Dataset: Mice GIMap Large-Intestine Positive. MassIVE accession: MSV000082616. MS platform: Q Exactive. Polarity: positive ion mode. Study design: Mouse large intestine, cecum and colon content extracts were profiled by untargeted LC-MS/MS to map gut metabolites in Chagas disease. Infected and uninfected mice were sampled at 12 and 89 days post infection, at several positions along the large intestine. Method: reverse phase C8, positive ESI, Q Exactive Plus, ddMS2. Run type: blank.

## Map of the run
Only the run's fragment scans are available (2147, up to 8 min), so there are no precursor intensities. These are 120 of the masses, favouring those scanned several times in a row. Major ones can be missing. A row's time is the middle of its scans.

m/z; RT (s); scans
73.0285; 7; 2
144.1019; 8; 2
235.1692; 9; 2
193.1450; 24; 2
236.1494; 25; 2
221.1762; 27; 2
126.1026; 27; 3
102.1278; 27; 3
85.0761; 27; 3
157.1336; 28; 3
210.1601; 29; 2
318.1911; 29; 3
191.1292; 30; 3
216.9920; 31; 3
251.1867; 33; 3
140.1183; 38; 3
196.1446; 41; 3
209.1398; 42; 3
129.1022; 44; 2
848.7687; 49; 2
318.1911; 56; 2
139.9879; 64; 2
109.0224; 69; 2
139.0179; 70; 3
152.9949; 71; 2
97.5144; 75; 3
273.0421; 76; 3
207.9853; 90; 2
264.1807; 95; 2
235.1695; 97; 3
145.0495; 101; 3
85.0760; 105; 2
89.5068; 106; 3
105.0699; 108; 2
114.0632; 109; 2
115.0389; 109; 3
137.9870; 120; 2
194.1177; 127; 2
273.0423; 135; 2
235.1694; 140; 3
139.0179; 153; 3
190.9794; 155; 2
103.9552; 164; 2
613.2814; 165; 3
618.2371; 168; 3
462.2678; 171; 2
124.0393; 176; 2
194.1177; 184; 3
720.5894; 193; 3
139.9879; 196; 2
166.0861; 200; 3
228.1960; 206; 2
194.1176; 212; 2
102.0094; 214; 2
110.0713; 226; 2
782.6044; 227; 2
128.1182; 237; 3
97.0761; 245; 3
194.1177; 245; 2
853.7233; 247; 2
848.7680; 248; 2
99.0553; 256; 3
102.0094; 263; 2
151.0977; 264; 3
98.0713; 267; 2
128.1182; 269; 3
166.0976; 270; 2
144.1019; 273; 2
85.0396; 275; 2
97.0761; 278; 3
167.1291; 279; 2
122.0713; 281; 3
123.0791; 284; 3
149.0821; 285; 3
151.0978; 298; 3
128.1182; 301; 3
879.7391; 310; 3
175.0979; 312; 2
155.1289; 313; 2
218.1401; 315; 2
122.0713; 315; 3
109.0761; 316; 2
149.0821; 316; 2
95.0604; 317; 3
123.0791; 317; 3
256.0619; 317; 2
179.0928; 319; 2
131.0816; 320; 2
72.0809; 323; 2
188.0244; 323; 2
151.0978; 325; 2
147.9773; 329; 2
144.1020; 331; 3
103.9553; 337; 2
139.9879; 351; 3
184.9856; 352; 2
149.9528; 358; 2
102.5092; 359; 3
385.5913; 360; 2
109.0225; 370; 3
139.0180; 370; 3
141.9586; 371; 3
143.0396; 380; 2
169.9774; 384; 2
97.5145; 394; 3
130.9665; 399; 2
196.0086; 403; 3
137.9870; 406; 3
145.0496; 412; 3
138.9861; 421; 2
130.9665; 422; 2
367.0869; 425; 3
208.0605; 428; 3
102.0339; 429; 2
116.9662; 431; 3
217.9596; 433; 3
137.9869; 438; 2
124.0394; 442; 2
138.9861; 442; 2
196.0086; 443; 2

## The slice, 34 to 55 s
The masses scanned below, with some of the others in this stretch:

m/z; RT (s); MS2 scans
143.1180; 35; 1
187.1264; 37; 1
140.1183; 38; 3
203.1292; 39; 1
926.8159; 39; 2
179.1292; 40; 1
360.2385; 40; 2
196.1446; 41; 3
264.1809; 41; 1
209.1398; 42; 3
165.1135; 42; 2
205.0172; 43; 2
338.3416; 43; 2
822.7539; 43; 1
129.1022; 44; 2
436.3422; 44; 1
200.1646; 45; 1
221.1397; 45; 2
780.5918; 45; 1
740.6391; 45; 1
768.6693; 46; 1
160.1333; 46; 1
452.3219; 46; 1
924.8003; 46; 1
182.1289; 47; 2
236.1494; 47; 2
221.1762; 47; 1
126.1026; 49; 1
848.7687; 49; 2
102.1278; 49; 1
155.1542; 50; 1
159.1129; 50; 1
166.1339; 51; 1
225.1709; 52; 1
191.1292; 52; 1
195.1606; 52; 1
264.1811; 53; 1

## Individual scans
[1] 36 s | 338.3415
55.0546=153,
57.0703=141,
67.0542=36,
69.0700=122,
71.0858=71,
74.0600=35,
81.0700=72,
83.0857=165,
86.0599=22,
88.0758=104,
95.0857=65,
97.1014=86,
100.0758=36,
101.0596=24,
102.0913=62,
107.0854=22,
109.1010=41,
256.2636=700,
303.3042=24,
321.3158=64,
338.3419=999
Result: Ion C22H44NO+, likely [M+H]+ of C22H43NO; structure open. Estimated probability 0.76.
Peaks:
338.3419 = C22H44NO+ (precursor)
321.3158 = C22H41O+ loss of NH3
256.2636 = C16H34NO+ loss of C6H10
109.1010 = C8H13+
102.0913 = C5H12NO+
100.0758 = C5H10NO+
97.1014 = C7H13+
95.0857 = C7H11+
88.0758 = C4H10NO+
83.0857 = C6H11+
81.0700 = C6H9+
74.0600 = C3H8NO+
71.0858 = C5H11+
69.0700 = C5H9+
67.0542 = C5H7+
57.0703 = C4H9+
55.0546 = C4H7+

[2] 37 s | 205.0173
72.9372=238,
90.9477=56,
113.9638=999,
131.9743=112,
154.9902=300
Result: Reads as inorganic or metal-containing ion. Estimated probability 0.80.

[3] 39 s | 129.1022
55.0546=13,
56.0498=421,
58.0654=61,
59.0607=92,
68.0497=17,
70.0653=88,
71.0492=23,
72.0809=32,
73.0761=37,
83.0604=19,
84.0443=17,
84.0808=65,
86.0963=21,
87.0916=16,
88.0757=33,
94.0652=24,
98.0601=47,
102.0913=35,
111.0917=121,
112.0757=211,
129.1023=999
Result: Ion C6H13N2O+, likely [M+H]+ of C6H12N2O; structure open. Estimated probability 0.92.
Peaks:
129.1023 = C6H13N2O+ (precursor)
112.0757 = C6H10NO+ loss of NH3
111.0917 = C6H11N2+ loss of H2O
102.0913 = C5H12NO+ loss of HCN
98.0601 = C5H8NO+ loss of CH5N
94.0652 = C6H8N+ loss of H2O + NH3
88.0757 = C4H10NO+ loss of C2H3N
86.0963 = C5H12N+ loss of HNCO
84.0808 = C5H10N+ loss of CH3NO
84.0443 = C4H6NO+ loss of C2H7N
83.0604 = C4H7N2+ loss of C2H6O
73.0761 = C3H9N2+ loss of C3H4O
72.0809 = C4H10N+ loss of C2H3NO
71.0492 = C4H7O+ loss of C2H6N2
70.0653 = C4H8N+ loss of C2H5NO
68.0497 = C4H6N+ loss of C2H7NO
59.0607 = C2H7N2+ loss of C4H6O
58.0654 = C3H8N+ loss of C3H5NO
56.0498 = C3H6N+ loss of C3H7NO

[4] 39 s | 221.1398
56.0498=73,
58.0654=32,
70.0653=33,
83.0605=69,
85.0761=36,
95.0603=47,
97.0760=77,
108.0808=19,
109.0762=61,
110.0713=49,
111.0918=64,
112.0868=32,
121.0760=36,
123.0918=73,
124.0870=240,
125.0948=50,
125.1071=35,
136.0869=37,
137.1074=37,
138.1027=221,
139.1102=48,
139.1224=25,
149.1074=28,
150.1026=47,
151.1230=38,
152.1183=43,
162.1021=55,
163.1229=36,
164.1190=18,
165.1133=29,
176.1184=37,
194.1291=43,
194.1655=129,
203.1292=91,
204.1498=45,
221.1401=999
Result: Best ion formula, uncertain: C11H17N4O+. This ion alone may not settle the call. Estimated probability 0.82.
Peaks:
221.1401 = C11H17N4O+ (precursor)
203.1292 = C11H15N4+ loss of H2O
194.1291 = C10H16N3O+ loss of HCN
176.1184 = C10H14N3+ loss of CH3NO
165.1133 = C8H13N4+ loss of C3H4O
164.1190 = C9H14N3+ loss of C2H3NO
163.1229 = C10H15N2+ loss of CH2N2O
162.1021 = C9H12N3+ loss of C2H5NO
152.1183 = C8H14N3+ loss of C3H3NO
151.1230 = C9H15N2+ loss of C2H2N2O
150.1026 = C8H12N3+ loss of C3H5NO
149.1074 = C9H13N2+ loss of C2H4N2O
139.1224 = C8H15N2+ loss of C3H2N2O
138.1027 = C7H12N3+ loss of C4H5NO
137.1074 = C8H13N2+ loss of C3H4N2O
136.0869 = C7H10N3+ loss of C4H7NO
125.1071 = C7H13N2+ loss of C4H4N2O
124.0870 = C6H10N3+ loss of C5H7NO
123.0918 = C7H11N2+ loss of C4H6N2O
121.0760 = C7H9N2+
112.0868 = C5H10N3+
111.0918 = C6H11N2+
110.0713 = C5H8N3+
109.0762 = C6H9N2+
108.0808 = C7H10N+
97.0760 = C5H9N2+
95.0603 = C5H7N2+
85.0761 = C4H9N2+
83.0605 = C4H7N2+
70.0653 = C4H8N+
58.0654 = C3H8N+
56.0498 = C3H6N+

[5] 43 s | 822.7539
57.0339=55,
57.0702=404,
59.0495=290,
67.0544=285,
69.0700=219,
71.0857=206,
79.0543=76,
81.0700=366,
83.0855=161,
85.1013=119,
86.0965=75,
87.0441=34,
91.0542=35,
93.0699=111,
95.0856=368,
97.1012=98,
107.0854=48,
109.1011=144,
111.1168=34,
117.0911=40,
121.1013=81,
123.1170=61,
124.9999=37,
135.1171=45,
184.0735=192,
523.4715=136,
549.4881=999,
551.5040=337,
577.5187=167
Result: Lipid: TG 48:1 (C51H96O6, [M+NH4]+).
Peaks:
577.5187 = C37H69O4+
551.5040 = C35H67O4+
549.4881 = C35H65O4+
523.4715 = C33H63O4+
135.1171 = C10H15+
123.1170 = C9H15+
121.1013 = C9H13+
117.0911 = C6H13O2+
109.1011 = C8H13+
107.0854 = C8H11+
97.1012 = C7H13+
95.0856 = C7H11+
93.0699 = C7H9+
85.1013 = C6H13+
83.0855 = C6H11+
81.0700 = C6H9+
79.0543 = C6H7+
71.0857 = C5H11+
69.0700 = C5H9+
67.0544 = C5H7+
59.0495 = C3H7O+
57.0702 = C4H9+
57.0339 = C3H5O+

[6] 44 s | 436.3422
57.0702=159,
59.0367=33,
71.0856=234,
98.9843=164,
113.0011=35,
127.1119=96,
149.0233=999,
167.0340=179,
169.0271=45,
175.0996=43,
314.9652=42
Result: Ion C26H46NO4+, likely [M+NH4]+ of C26H42O4; structure open. Estimated probability 0.90. Class: Benzene and substituted derivatives.
Structure candidates for C26H42O4 [M+NH4]+, most likely first:
Dinonyl phthalate, CCCCCCCCCOC(=O)c1ccccc1C(=O)OCCCCCCCCC: 11%
Octyl decyl phthalate, CCCCCCCCCCOC(=O)c1ccccc1C(=O)OCCCCCCCC: 5%
1-O-heptyl 2-O-undecyl benzene-1,2-dicarboxylate, CCCCCCCCCCCOC(=O)c1ccccc1C(=O)OCCCCCCC: 4%
bis(2-ethylheptyl) benzene-1,2-dicarboxylate, CCCCCC(CC)COC(=O)c1ccccc1C(=O)OCC(CC)CCCCC: 3%
not listed: 77%
Peaks:
167.0340 = C8H7O4+
149.0233 = C8H5O3+
127.1119 = C8H15O+
71.0856 = C5H11+
57.0702 = C4H9+

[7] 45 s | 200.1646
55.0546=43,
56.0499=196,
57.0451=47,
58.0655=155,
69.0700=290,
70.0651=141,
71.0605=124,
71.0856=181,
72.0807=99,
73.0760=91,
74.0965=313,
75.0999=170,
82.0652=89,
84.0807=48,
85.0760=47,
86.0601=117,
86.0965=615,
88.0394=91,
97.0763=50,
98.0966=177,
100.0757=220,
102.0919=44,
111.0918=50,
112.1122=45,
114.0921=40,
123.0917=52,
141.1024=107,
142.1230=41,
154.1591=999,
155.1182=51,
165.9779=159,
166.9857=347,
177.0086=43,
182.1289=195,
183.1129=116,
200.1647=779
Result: Ion C11H22NO2+, likely [M+H]+ of C11H21NO2; structure open. Estimated probability 0.78. Class: Carboxylic acids and derivatives.
Peaks:
200.1647 = C11H22NO2+ (precursor)
154.1591 = C10H20N+ loss of CH2O2
142.1230 = C8H16NO+ loss of C3H6O
114.0921 = C6H12NO+ loss of C5H10O
112.1122 = C7H14N+ loss of C4H8O2
102.0919 = C5H12NO+ loss of C6H10O
100.0757 = C5H10NO+
98.0966 = C6H12N+
88.0394 = C3H6NO2+
86.0965 = C5H12N+
86.0601 = C4H8NO+
84.0807 = C5H10N+
82.0652 = C5H8N+
74.0965 = C4H12N+
72.0807 = C4H10N+
71.0856 = C5H11+
70.0651 = C4H8N+
69.0700 = C5H9+
58.0655 = C3H8N+
56.0499 = C3H6N+
55.0546 = C4H7+

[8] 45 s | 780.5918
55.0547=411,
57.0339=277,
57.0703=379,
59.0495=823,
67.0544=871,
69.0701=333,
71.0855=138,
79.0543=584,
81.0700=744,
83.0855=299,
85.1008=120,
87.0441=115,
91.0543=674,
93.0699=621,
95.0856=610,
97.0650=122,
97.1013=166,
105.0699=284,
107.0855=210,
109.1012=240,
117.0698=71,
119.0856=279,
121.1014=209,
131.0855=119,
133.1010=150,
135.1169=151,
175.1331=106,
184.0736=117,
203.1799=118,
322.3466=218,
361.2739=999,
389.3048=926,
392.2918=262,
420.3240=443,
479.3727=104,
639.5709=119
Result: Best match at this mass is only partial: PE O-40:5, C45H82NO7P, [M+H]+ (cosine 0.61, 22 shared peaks). No confident formula. Precursor loses C2H8NO4P to 639.5709. Low-mass fragments fit 135.1169 C10H15+, 133.1010 C10H13+, 131.0855 C10H11+, 121.1014 C9H13+, 119.0856 C9H11+, 117.0698 C9H9+, 109.1012 C8H13+, 107.0855 C8H11+, 105.0699 C8H9+, 97.1013 C7H13+, 97.0650 C6H9O+, 95.0856 C7H11+, 93.0699 C7H9+, 91.0543 C7H7+, 87.0441 C4H7O2+, 85.1008 C6H13+, 83.0855 C6H11+, 81.0700 C6H9+, 79.0543 C6H7+, 71.0855 C5H11+, 69.0701 C5H9+, 67.0544 C5H7+, 59.0495 C3H7O+, 57.0703 C4H9+, 57.0339 C3H5O+, 55.0547 C4H7+.

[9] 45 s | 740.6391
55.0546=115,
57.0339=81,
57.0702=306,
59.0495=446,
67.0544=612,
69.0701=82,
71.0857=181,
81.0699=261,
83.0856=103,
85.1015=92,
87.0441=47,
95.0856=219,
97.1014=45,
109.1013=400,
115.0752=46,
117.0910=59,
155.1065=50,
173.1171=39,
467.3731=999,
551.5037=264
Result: Best ion formula, uncertain: C44H86NO7+.
Peaks:
551.5037 = C35H67O4+
467.3731 = C28H51O5+
155.1065 = C9H15O2+
117.0910 = C6H13O2+
115.0752 = C6H11O2+
109.1013 = C8H13+
97.1014 = C7H13+
95.0856 = C7H11+
87.0441 = C4H7O2+
85.1015 = C6H13+
83.0856 = C6H11+
81.0699 = C6H9+
71.0857 = C5H11+
69.0701 = C5H9+
67.0544 = C5H7+
59.0495 = C3H7O+
57.0702 = C4H9+
57.0339 = C3H5O+
55.0546 = C4H7+

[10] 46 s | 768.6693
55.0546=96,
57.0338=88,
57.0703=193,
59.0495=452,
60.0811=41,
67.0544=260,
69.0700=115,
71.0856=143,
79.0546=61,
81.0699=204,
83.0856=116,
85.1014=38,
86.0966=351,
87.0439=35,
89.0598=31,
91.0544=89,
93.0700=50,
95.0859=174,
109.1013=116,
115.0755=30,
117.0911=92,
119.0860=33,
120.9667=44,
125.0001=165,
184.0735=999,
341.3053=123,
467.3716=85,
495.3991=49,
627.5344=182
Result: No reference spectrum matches. No confident formula. Low-mass fragments fit 117.0911 C6H13O2+, 109.1013 C8H13+, 95.0859 C7H11+, 91.0544 C7H7+, 86.0966 C5H12N+, 83.0856 C6H11+, 81.0699 C6H9+, 79.0546 C6H7+, 71.0856 C5H11+, 69.0700 C5H9+, 67.0544 C5H7+, 59.0495 C3H7O+, 57.0703 C4H9+, 57.0338 C3H5O+, 55.0546 C4H7+.

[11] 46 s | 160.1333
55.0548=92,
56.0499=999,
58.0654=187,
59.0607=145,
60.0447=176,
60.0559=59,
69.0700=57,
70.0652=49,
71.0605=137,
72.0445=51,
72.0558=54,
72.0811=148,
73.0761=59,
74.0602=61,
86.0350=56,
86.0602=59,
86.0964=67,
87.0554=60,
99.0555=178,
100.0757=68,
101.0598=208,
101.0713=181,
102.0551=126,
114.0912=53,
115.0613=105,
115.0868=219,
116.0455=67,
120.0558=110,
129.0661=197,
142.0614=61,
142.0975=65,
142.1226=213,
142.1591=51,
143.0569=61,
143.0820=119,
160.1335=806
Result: Ion formula C8H18NO2+; adduct and structure open. Estimated probability 1.00.
Peaks:
160.1335 = C8H18NO2+ (precursor)
142.1226 = C8H16NO+ loss of H2O
114.0912 = C6H12NO+ loss of C2H6O
102.0551 = C4H8NO2+ loss of C4H10
101.0598 = C5H9O2+ loss of C3H9N
100.0757 = C5H10NO+ loss of C3H8O
86.0964 = C5H12N+ loss of C3H6O2
86.0602 = C4H8NO+ loss of C4H10O
74.0602 = C3H8NO+ loss of C5H10O
72.0811 = C4H10N+ loss of C4H8O2
72.0445 = C3H6NO+ loss of C5H12O
70.0652 = C4H8N+ loss of C4H10O2
69.0700 = C5H9+ loss of C3H9NO2
60.0447 = C2H6NO+
58.0654 = C3H8N+
56.0499 = C3H6N+
55.0548 = C4H7+

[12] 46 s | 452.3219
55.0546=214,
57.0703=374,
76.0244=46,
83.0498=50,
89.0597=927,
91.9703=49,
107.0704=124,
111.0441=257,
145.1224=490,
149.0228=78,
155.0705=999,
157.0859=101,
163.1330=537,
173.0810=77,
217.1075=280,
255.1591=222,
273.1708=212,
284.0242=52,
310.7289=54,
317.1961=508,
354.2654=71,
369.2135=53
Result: Tentatively Bis[2-(2-butoxyethoxy)ethyl] hexandioate, CCCCOCCOCCOC(=O)CCCCC(=O)OCCOCCOCCCC (C22H42O8, [M+NH4]+). Estimated probability 0.70.
Structure candidates for C22H42O8 [M+NH4]+, most likely first:
Bis[2-(2-butoxyethoxy)ethyl] hexandioate, CCCCOCCOCCOC(=O)CCCCC(=O)OCCOCCOCCCC: 70%
bis[2-(2-butoxyethoxy)ethyl] 2-propylpropanedioate, CCCCOCCOCCOC(=O)C(CCC)C(=O)OCCOCCOCCCC: 3%
not listed: 27%
Peaks:
354.2654 = C20H36NO4+
217.1075 = C10H17O5+
173.0810 = C8H13O4+
163.1330 = C8H19O3+
157.0859 = C8H13O3+
155.0705 = C8H11O3+
149.0228 = C8H5O3+
145.1224 = C8H17O2+
111.0441 = C6H7O2+
107.0704 = C4H11O3+
89.0597 = C4H9O2+
83.0498 = C5H7O+
57.0703 = C4H9+
55.0546 = C4H7+

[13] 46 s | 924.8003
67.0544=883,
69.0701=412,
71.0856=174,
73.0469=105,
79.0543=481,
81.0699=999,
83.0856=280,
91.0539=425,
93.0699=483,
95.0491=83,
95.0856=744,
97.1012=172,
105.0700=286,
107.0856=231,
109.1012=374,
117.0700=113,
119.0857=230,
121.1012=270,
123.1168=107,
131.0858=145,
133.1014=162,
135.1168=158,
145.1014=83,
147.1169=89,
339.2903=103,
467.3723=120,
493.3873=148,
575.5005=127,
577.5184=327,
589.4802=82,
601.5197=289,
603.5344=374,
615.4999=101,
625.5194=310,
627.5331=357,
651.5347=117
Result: [M+NH4]+ of TG 56:6, C59H102O6 (rule-based lipid annotation).
Peaks:
651.5347 = C43H71O4+
627.5331 = C41H71O4+
625.5194 = C41H69O4+
615.4999 = C39H67O5+
603.5344 = C39H71O4+
601.5197 = C39H69O4+
577.5184 = C37H69O4+
493.3873 = C30H53O5+
467.3723 = C28H51O5+
339.2903 = C21H39O3+
147.1169 = C11H15+
145.1014 = C11H13+
135.1168 = C10H15+
133.1014 = C10H13+
131.0858 = C10H11+
123.1168 = C9H15+
121.1012 = C9H13+
119.0857 = C9H11+
117.0700 = C9H9+
109.1012 = C8H13+
107.0856 = C8H11+
105.0700 = C8H9+
97.1012 = C7H13+
95.0856 = C7H11+
95.0491 = C6H7O+
93.0699 = C7H9+
91.0539 = C7H7+
83.0856 = C6H11+
81.0699 = C6H9+
79.0543 = C6H7+
71.0856 = C5H11+
69.0701 = C5H9+
67.0544 = C5H7+

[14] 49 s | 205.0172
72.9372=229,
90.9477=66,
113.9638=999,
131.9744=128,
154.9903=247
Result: Reads as inorganic or metal-containing ion. Estimated probability 0.80.

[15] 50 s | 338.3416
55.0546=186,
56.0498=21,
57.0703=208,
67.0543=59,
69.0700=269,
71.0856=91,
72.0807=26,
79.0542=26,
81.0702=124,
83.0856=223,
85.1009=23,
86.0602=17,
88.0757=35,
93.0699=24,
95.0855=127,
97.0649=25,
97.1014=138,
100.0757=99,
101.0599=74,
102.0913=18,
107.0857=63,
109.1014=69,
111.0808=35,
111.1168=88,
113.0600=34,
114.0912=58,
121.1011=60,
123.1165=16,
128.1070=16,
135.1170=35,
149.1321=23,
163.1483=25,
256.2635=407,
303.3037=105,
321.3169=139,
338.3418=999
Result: Ion C22H44NO+, likely [M+H]+ of C22H43NO; structure open. Estimated probability 0.77.
Peaks:
338.3418 = C22H44NO+ (precursor)
303.3037 = C22H39+ loss of H2O + NH3
256.2635 = C16H34NO+ loss of C6H10
163.1483 = C12H19+
149.1321 = C11H17+
135.1170 = C10H15+
128.1070 = C7H14NO+
121.1011 = C9H13+
114.0912 = C6H12NO+
111.1168 = C8H15+
111.0808 = C7H11O+
109.1014 = C8H13+
107.0857 = C8H11+
102.0913 = C5H12NO+
100.0757 = C5H10NO+
97.1014 = C7H13+
97.0649 = C6H9O+
95.0855 = C7H11+
93.0699 = C7H9+
88.0757 = C4H10NO+
86.0602 = C4H8NO+
85.1009 = C6H13+
83.0856 = C6H11+
81.0702 = C6H9+
79.0542 = C6H7+
72.0807 = C4H10N+
71.0856 = C5H11+
69.0700 = C5H9+
67.0543 = C5H7+
57.0703 = C4H9+
56.0498 = C3H6N+
55.0546 = C4H7+

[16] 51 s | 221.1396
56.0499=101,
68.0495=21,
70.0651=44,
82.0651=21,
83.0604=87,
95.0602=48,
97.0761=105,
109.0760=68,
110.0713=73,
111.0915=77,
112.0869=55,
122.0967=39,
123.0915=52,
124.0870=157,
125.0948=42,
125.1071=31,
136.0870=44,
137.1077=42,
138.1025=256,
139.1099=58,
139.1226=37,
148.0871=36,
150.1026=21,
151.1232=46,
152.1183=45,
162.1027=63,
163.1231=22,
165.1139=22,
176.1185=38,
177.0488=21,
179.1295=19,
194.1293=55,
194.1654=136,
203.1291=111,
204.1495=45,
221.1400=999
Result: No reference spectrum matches. No confident formula. Precursor loses H2O to 203.1291, HCN to 194.1293, CH3NO to 176.1185. Low-mass fragments fit 163.1231 C10H15N2+, 162.1027 C9H12N3+, 152.1183 C8H14N3+, 151.1232 C9H15N2+, 150.1026 C8H12N3+, 148.0871 C8H10N3+, 139.1226 C8H15N2+, 138.1025 C7H12N3+, 137.1077 C8H13N2+, 136.0870 C7H10N3+, 125.1071 C7H13N2+, 124.0870 C6H10N3+, 123.0915 C7H11N2+, 122.0967 C8H12N+, 112.0869 C5H10N3+, 111.0915 C6H11N2+, 110.0713 C5H8N3+, 109.0760 C6H9N2+, 97.0761 C5H9N2+, 95.0602 C5H7N2+, 83.0604 C4H7N2+, 82.0651 C5H8N+, 70.0651 C4H8N+, 68.0495 C4H6N+, 56.0499 C3H6N+.

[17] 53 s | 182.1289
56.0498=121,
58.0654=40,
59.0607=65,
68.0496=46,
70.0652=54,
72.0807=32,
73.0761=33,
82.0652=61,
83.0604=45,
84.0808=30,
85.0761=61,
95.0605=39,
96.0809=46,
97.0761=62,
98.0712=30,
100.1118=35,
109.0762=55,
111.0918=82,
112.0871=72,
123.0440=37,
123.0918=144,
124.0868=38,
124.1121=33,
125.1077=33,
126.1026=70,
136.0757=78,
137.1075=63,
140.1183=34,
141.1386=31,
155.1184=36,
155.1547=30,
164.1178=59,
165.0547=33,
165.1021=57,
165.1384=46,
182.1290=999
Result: Ion formula C9H16N3O+; adduct and structure open. Estimated probability 0.96.
Peaks:
182.1290 = C9H16N3O+ (precursor)
165.1021 = C9H13N2O+ loss of NH3
164.1178 = C9H14N3+ loss of H2O
155.1184 = C8H15N2O+ loss of HCN
140.1183 = C7H14N3+ loss of C2H2O
137.1075 = C8H13N2+ loss of CH3NO
136.0757 = C8H10NO+ loss of CH6N2
126.1026 = C6H12N3+ loss of C3H4O
125.1077 = C7H13N2+ loss of C2H3NO
124.1121 = C8H14N+ loss of CH2N2O
124.0868 = C6H10N3+ loss of C3H6O
123.0918 = C7H11N2+ loss of C2H5NO
112.0871 = C5H10N3+ loss of C4H6O
111.0918 = C6H11N2+ loss of C3H5NO
109.0762 = C6H9N2+ loss of C3H7NO
100.1118 = C6H14N+ loss of C3H2N2O
98.0712 = C4H8N3+ loss of C5H8O
97.0761 = C5H9N2+ loss of C4H7NO
96.0809 = C6H10N+ loss of C3H6N2O
95.0605 = C5H7N2+ loss of C4H9NO
85.0761 = C4H9N2+ loss of C5H7NO
84.0808 = C5H10N+ loss of C4H6N2O
83.0604 = C4H7N2+ loss of C5H9NO
82.0652 = C5H8N+
73.0761 = C3H9N2+
72.0807 = C4H10N+
70.0652 = C4H8N+
68.0496 = C4H6N+
59.0607 = C2H7N2+
58.0654 = C3H8N+
56.0498 = C3H6N+

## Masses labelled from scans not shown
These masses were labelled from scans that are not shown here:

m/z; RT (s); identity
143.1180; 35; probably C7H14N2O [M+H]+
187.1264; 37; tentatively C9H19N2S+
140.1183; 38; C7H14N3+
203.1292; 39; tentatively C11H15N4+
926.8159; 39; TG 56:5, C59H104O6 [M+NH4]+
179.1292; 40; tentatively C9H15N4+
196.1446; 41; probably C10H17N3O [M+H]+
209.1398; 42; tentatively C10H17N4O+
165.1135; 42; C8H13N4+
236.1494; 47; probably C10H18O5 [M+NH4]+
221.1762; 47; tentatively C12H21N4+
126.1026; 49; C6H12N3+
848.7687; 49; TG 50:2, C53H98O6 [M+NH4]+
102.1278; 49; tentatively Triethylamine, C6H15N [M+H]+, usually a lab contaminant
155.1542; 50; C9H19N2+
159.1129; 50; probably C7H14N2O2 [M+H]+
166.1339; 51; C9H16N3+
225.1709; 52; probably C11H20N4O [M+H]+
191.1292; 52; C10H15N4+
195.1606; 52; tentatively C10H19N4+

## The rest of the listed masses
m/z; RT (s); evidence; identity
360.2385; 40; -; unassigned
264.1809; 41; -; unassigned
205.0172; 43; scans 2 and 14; probably an inorganic or metal-containing ion
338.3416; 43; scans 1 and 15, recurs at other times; probably C22H43NO [M+H]+ (perhaps background, or a peak's tail)
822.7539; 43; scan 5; TG 48:1, C51H96O6 [M+NH4]+
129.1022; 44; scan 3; probably C6H12N2O [M+H]+
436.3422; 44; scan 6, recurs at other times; probably C26H42O4 [M+NH4]+ (perhaps background, or a peak's tail)
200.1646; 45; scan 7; probably C11H21NO2 [M+H]+
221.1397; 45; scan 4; tentatively C11H17N4O+
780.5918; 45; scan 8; unassigned
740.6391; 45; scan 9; tentatively C44H86NO7+
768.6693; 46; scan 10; unassigned
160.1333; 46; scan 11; C8H18NO2+
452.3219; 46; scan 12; tentatively Bis[2-(2-butoxyethoxy)ethyl] hexandioate, C22H42O8 [M+NH4]+, usually a lab contaminant
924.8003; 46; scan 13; TG 56:6, C59H102O6 [M+NH4]+
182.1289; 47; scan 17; C9H16N3O+
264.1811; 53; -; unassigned